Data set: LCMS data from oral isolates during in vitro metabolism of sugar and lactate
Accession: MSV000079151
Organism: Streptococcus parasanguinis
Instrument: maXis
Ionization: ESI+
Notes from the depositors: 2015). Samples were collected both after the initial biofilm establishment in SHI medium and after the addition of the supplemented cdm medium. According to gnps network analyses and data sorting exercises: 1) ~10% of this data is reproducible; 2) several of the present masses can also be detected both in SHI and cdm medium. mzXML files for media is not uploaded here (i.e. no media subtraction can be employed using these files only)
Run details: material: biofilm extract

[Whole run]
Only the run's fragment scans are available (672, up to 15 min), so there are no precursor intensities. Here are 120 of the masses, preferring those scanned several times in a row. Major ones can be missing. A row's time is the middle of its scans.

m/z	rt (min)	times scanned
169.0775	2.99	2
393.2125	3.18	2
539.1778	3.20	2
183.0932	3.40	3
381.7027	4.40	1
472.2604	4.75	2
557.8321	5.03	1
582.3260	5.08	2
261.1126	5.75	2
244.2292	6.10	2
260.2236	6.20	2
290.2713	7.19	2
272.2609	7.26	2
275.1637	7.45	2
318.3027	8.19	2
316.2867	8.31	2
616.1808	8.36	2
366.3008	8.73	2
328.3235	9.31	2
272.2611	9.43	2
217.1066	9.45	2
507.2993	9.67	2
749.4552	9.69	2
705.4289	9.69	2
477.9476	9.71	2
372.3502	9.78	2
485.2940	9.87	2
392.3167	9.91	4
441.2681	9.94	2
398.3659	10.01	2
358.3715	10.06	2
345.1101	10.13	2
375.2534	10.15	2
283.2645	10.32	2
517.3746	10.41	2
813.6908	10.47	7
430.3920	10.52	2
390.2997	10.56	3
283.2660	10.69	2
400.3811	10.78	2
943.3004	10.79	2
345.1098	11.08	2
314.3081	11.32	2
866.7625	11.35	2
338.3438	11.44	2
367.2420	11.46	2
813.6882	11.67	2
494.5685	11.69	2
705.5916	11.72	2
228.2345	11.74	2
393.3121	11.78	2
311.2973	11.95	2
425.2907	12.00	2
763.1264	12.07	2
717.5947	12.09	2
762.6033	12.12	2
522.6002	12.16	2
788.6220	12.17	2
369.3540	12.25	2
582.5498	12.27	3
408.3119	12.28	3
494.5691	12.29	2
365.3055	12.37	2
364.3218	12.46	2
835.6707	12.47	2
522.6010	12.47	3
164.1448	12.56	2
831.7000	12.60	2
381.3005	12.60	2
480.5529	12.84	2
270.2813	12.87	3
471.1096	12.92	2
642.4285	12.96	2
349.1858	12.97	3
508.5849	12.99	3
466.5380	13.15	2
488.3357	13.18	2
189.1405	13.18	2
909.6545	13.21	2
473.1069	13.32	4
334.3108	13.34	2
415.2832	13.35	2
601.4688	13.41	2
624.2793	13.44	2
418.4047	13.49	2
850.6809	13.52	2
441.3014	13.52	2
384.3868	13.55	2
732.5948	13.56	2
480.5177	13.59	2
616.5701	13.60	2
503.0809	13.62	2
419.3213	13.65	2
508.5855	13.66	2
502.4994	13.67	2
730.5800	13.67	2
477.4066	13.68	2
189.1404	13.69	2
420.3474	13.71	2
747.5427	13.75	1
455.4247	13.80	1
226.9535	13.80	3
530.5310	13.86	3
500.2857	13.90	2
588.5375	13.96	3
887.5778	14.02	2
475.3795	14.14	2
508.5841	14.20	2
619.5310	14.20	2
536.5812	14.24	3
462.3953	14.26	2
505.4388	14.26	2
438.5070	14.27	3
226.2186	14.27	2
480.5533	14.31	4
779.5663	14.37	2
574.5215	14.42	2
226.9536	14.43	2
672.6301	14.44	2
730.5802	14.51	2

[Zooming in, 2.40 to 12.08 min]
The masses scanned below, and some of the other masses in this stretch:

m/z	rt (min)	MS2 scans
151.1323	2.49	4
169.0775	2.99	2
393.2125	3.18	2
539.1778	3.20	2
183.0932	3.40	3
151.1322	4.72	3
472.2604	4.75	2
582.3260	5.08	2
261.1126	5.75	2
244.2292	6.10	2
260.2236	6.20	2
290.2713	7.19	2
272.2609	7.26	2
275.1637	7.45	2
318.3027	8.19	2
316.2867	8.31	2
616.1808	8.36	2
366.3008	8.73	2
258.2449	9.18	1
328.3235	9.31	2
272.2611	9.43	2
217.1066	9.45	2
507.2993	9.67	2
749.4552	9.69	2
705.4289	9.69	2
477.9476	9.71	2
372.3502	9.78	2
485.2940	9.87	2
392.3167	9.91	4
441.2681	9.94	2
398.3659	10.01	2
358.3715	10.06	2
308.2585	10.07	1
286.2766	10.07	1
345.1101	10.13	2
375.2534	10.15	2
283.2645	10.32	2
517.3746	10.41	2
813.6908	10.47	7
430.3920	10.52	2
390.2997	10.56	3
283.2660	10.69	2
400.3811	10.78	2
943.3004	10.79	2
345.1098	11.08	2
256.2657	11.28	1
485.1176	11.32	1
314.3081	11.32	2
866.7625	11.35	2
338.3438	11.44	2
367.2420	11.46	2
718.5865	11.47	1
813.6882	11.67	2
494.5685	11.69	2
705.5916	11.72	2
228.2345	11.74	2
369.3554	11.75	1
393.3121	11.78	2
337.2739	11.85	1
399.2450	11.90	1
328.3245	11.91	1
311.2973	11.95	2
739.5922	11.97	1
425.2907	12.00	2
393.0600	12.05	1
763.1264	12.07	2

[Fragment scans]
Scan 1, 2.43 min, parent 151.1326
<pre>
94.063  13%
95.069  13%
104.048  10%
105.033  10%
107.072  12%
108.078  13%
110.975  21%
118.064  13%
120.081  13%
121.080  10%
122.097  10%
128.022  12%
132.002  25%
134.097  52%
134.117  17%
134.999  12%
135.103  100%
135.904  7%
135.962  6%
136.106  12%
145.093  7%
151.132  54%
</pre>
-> Neutral losses: C4H8 to 95.069.

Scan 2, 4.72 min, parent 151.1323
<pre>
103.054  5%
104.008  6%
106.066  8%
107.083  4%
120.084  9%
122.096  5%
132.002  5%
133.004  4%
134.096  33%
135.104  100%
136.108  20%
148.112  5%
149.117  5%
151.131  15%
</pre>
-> Tentative composition C10H16N+. What was isolated is the M+1 isotope of that ion.

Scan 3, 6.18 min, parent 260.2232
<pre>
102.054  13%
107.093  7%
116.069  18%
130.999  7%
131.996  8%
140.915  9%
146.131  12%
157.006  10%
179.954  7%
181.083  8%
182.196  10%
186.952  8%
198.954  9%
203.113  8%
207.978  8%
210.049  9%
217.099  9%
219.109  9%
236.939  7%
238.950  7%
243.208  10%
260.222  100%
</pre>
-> Small ions: 116.069 C5H10NO2+, 102.054 C4H8NO2+.

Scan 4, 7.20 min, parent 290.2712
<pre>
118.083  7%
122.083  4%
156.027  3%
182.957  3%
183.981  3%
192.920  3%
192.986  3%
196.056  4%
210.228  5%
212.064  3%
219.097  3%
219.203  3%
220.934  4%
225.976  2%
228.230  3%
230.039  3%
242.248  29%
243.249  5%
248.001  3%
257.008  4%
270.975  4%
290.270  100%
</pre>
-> Tentative composition C16H36NO3+. A better scan would help confirm this.

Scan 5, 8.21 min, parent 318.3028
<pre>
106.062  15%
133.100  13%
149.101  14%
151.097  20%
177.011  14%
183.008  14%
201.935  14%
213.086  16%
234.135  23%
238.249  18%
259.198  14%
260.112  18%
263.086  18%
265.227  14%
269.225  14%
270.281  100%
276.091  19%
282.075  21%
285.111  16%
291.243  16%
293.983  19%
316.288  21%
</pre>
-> Tentative composition C18H40NO3+. A better scan would help confirm this.

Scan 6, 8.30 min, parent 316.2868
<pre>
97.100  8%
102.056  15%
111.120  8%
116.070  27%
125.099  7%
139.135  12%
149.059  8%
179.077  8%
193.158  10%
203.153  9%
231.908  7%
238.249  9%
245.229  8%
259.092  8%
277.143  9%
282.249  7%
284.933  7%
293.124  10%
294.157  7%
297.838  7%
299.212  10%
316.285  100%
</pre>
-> Tentative composition C18H38NO3+.

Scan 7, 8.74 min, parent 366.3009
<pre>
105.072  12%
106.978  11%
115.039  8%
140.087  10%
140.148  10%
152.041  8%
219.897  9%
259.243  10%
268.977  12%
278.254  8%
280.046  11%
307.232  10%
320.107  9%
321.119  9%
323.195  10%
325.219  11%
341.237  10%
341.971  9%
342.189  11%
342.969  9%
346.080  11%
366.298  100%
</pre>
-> Composition C20H41NNaO3+; not identified further. Another ion of the same compound would help confirm this.

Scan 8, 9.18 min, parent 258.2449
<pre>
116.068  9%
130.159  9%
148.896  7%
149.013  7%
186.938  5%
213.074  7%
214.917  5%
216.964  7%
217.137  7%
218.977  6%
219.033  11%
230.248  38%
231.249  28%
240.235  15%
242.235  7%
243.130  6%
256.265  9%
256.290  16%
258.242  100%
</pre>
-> Neutral losses: H2O to 240.235, CO to 230.248. Small ions: 130.159 C8H20N+.

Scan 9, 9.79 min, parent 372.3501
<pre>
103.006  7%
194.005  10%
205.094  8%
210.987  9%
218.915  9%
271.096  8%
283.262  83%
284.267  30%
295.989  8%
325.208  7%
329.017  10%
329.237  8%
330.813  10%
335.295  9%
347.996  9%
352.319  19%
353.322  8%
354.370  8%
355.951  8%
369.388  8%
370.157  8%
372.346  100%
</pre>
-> Tentative composition C22H46NO3+. A better scan would help confirm this.
Peak assignments: 283.262: C18H35O2+ loss of C4H11NO; 372.346: C22H46NO3+ (precursor)

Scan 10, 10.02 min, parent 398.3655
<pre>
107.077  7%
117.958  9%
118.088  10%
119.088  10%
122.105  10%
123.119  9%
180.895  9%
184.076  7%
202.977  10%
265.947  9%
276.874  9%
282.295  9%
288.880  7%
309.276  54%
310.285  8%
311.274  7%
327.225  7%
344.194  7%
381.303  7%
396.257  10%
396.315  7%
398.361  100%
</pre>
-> Ranked ion formulas (unconfirmed): C24H48NO3+, score 0.11. Small ions: 118.088 C5H12NO2+.

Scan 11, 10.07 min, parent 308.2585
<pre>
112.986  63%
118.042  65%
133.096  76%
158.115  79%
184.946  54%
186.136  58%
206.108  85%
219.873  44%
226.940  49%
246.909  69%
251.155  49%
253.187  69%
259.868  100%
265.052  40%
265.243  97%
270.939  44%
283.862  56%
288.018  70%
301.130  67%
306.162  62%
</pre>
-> Tentative composition C17H35NNaO2+. Another ion of the same compound would help confirm this.

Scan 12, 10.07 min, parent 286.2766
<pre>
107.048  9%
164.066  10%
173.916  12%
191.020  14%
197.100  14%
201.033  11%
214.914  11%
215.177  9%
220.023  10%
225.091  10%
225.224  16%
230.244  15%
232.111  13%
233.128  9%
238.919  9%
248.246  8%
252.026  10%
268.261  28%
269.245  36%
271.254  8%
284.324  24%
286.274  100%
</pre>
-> Tentative composition C17H36NO2+.

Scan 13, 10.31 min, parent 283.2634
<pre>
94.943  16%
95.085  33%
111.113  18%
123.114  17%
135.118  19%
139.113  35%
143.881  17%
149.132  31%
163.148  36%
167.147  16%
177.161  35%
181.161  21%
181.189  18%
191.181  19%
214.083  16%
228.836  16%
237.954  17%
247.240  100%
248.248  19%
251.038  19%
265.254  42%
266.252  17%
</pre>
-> Composition C18H35O2+; not identified further.

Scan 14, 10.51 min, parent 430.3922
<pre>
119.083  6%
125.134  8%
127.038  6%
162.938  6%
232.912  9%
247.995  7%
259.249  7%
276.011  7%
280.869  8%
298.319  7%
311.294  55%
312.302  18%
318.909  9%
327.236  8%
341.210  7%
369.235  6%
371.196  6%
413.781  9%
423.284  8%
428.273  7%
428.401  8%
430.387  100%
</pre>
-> Tentative composition C25H52NO4+.

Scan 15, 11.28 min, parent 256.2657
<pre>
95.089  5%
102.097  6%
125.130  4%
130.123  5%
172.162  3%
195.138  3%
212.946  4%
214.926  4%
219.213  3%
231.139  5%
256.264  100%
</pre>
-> Tentative composition C16H34NO+. A better scan would help confirm this.

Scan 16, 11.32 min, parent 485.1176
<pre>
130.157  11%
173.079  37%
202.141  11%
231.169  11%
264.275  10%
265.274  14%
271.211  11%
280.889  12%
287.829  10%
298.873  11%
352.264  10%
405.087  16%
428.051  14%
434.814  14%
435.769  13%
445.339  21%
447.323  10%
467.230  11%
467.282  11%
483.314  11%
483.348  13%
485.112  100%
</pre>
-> Small ions: 130.157 C8H20N+.

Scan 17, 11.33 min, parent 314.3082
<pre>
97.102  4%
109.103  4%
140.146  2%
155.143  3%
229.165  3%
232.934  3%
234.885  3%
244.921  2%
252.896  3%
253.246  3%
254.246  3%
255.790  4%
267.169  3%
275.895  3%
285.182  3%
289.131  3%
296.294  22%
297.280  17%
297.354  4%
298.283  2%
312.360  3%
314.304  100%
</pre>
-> C19H40NO2+; most likely C19H39NO2 as [M+H]+. No structure assigned.
Peak assignments: 97.102: C7H13+; 109.103: C8H13+; 155.143: C10H19O+; 254.246: C16H32NO+ loss of C3H8O; 296.294: C19H38NO+ loss of H2O; 297.280: C19H37O2+ loss of NH3; 314.304: C19H40NO2+ (precursor)

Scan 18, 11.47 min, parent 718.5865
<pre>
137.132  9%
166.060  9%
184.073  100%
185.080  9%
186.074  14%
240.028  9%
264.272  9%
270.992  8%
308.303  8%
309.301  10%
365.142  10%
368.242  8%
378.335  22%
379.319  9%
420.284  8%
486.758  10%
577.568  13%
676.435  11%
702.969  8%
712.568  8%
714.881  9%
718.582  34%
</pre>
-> Tentative composition C39H81N3O6P+. Another ion of the same compound would help confirm this.
Peak assignments: 137.132: C10H17+; 166.060: C7H8N3O2+; 308.303: C19H38N3+; 420.284: C21H43NO5P+; 577.568: C37H73N2O2+; 718.582: C39H81N3O6P+ (precursor)

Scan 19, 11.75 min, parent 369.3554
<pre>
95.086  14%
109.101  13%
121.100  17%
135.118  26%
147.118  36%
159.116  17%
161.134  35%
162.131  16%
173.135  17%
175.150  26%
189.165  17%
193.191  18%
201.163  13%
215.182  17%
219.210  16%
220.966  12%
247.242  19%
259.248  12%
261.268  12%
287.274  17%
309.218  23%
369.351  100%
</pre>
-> Tentative composition C27H45+.

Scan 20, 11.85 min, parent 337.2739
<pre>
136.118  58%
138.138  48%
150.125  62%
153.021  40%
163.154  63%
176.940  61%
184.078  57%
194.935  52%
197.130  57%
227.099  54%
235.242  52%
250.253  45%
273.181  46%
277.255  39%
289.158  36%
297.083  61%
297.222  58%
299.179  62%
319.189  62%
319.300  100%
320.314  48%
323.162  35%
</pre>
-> Composition C19H38NaO3+; not identified further. Another ion of the same compound would help confirm this.

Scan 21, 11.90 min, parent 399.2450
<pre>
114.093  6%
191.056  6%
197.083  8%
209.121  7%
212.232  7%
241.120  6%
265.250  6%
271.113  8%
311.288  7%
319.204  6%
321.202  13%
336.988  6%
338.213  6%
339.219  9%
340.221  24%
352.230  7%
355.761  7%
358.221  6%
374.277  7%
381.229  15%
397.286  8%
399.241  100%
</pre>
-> Neutral losses: H2O to 381.229, C2H4O2 to 339.219.

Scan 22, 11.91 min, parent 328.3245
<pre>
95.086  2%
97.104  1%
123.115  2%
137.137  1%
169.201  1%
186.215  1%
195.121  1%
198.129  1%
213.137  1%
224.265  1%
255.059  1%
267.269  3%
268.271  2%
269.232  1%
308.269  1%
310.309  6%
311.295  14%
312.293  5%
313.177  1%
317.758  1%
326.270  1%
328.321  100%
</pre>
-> [M+H]+ of C20H41NO2; a weak lead is NAE 18:0, CCCCCCCCCCCCCCCCCC(=O)NCCO or something close to it.
Peak assignments: 95.086: C7H11+; 123.115: C9H15+; 267.269: C18H35O+ loss of C2H7NO; 310.309: C20H40NO+ loss of H2O; 311.295: C20H39O2+ loss of NH3; 328.321: C20H42NO2+ (precursor)

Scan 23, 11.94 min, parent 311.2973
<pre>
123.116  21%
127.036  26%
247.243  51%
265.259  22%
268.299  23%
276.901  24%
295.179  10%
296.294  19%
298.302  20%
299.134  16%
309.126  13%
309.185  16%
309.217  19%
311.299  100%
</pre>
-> Elutes with scan 22, and the two masses fit one molecule, C20H41NO2, as [M+H]+ there and [M+H-NH3]+ here. So this ion is probably C20H39O2+.

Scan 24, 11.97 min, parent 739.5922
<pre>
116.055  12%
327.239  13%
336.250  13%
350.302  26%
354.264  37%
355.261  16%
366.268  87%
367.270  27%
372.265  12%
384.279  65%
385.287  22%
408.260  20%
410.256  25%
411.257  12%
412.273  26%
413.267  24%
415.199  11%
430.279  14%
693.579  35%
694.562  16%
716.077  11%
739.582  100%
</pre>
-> Neutral losses: CH3NO to 694.562, CH2O2 to 693.579.

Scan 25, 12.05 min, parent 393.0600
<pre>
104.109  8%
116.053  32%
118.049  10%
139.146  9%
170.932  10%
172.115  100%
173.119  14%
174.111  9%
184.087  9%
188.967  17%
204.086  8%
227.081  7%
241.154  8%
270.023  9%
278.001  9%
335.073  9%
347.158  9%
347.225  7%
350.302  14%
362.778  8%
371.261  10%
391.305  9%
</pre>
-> Small ions: 139.146 C10H19+, 118.049 C4H8NO3+.

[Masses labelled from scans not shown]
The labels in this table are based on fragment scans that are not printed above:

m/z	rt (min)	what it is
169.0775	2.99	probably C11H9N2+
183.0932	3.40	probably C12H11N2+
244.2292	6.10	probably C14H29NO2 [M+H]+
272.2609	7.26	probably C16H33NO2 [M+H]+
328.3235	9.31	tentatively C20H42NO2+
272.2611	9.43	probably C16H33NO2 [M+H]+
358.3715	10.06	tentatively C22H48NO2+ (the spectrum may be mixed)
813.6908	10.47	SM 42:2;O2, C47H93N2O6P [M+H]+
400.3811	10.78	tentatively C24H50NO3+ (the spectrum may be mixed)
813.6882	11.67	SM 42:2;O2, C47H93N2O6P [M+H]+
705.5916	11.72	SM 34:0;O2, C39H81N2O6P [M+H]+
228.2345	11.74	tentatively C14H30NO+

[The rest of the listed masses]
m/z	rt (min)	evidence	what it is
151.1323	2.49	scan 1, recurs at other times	unknown (perhaps background, or a peak's tail)
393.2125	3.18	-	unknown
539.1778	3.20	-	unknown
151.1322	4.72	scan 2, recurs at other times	perhaps an isotope peak of C10H16N+ (perhaps background, or a peak's tail)
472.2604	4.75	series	probably a PEG-type polymer or detergent, one of a series with steps of C2H4O
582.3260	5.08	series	probably a PEG-type polymer or detergent, one of a series with steps of C2H4O
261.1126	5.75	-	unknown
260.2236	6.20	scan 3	unknown
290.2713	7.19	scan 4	tentatively C16H36NO3+
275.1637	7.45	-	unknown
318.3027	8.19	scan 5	tentatively C18H40NO3+
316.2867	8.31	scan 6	tentatively C18H38NO3+
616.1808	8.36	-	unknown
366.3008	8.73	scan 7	probably C20H41NNaO3+
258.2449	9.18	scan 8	unknown
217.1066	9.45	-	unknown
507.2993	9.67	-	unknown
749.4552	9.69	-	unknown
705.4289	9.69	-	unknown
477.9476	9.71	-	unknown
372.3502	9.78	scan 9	tentatively C22H46NO3+
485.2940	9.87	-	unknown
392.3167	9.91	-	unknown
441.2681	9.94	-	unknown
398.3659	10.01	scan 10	unknown
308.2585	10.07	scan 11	tentatively C17H35NNaO2+
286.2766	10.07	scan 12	tentatively C17H36NO2+
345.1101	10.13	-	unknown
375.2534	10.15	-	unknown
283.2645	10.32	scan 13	probably C18H35O2+
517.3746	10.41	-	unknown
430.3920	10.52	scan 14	tentatively C25H52NO4+
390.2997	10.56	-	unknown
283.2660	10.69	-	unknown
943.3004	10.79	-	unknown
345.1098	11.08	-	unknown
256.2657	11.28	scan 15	tentatively C16H34NO+
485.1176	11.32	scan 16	unknown
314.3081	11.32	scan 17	probably C19H39NO2 [M+H]+
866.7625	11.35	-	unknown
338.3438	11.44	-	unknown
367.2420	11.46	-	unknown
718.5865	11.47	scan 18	tentatively C39H81N3O6P+
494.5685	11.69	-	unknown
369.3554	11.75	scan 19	tentatively C27H45+
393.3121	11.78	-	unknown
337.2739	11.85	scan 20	probably C19H38NaO3+
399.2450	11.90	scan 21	unknown
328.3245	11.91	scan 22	tentatively NAE 18:0 or an isomer, C20H41NO2 [M+H]+
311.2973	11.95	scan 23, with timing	probably [M+H-NH3]+ of the molecule that gives 328.3245 (tentatively NAE 18:0 or an isomer)
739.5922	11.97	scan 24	unknown
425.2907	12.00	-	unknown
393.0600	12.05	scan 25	unknown
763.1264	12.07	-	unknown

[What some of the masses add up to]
- At 11.91 min, 2 masses probably come from one molecule, tentatively NAE 18:0 or an isomer (C20H41NO2): 328.3245 [M+H]+ and 311.2973 [M+H-NH3]+.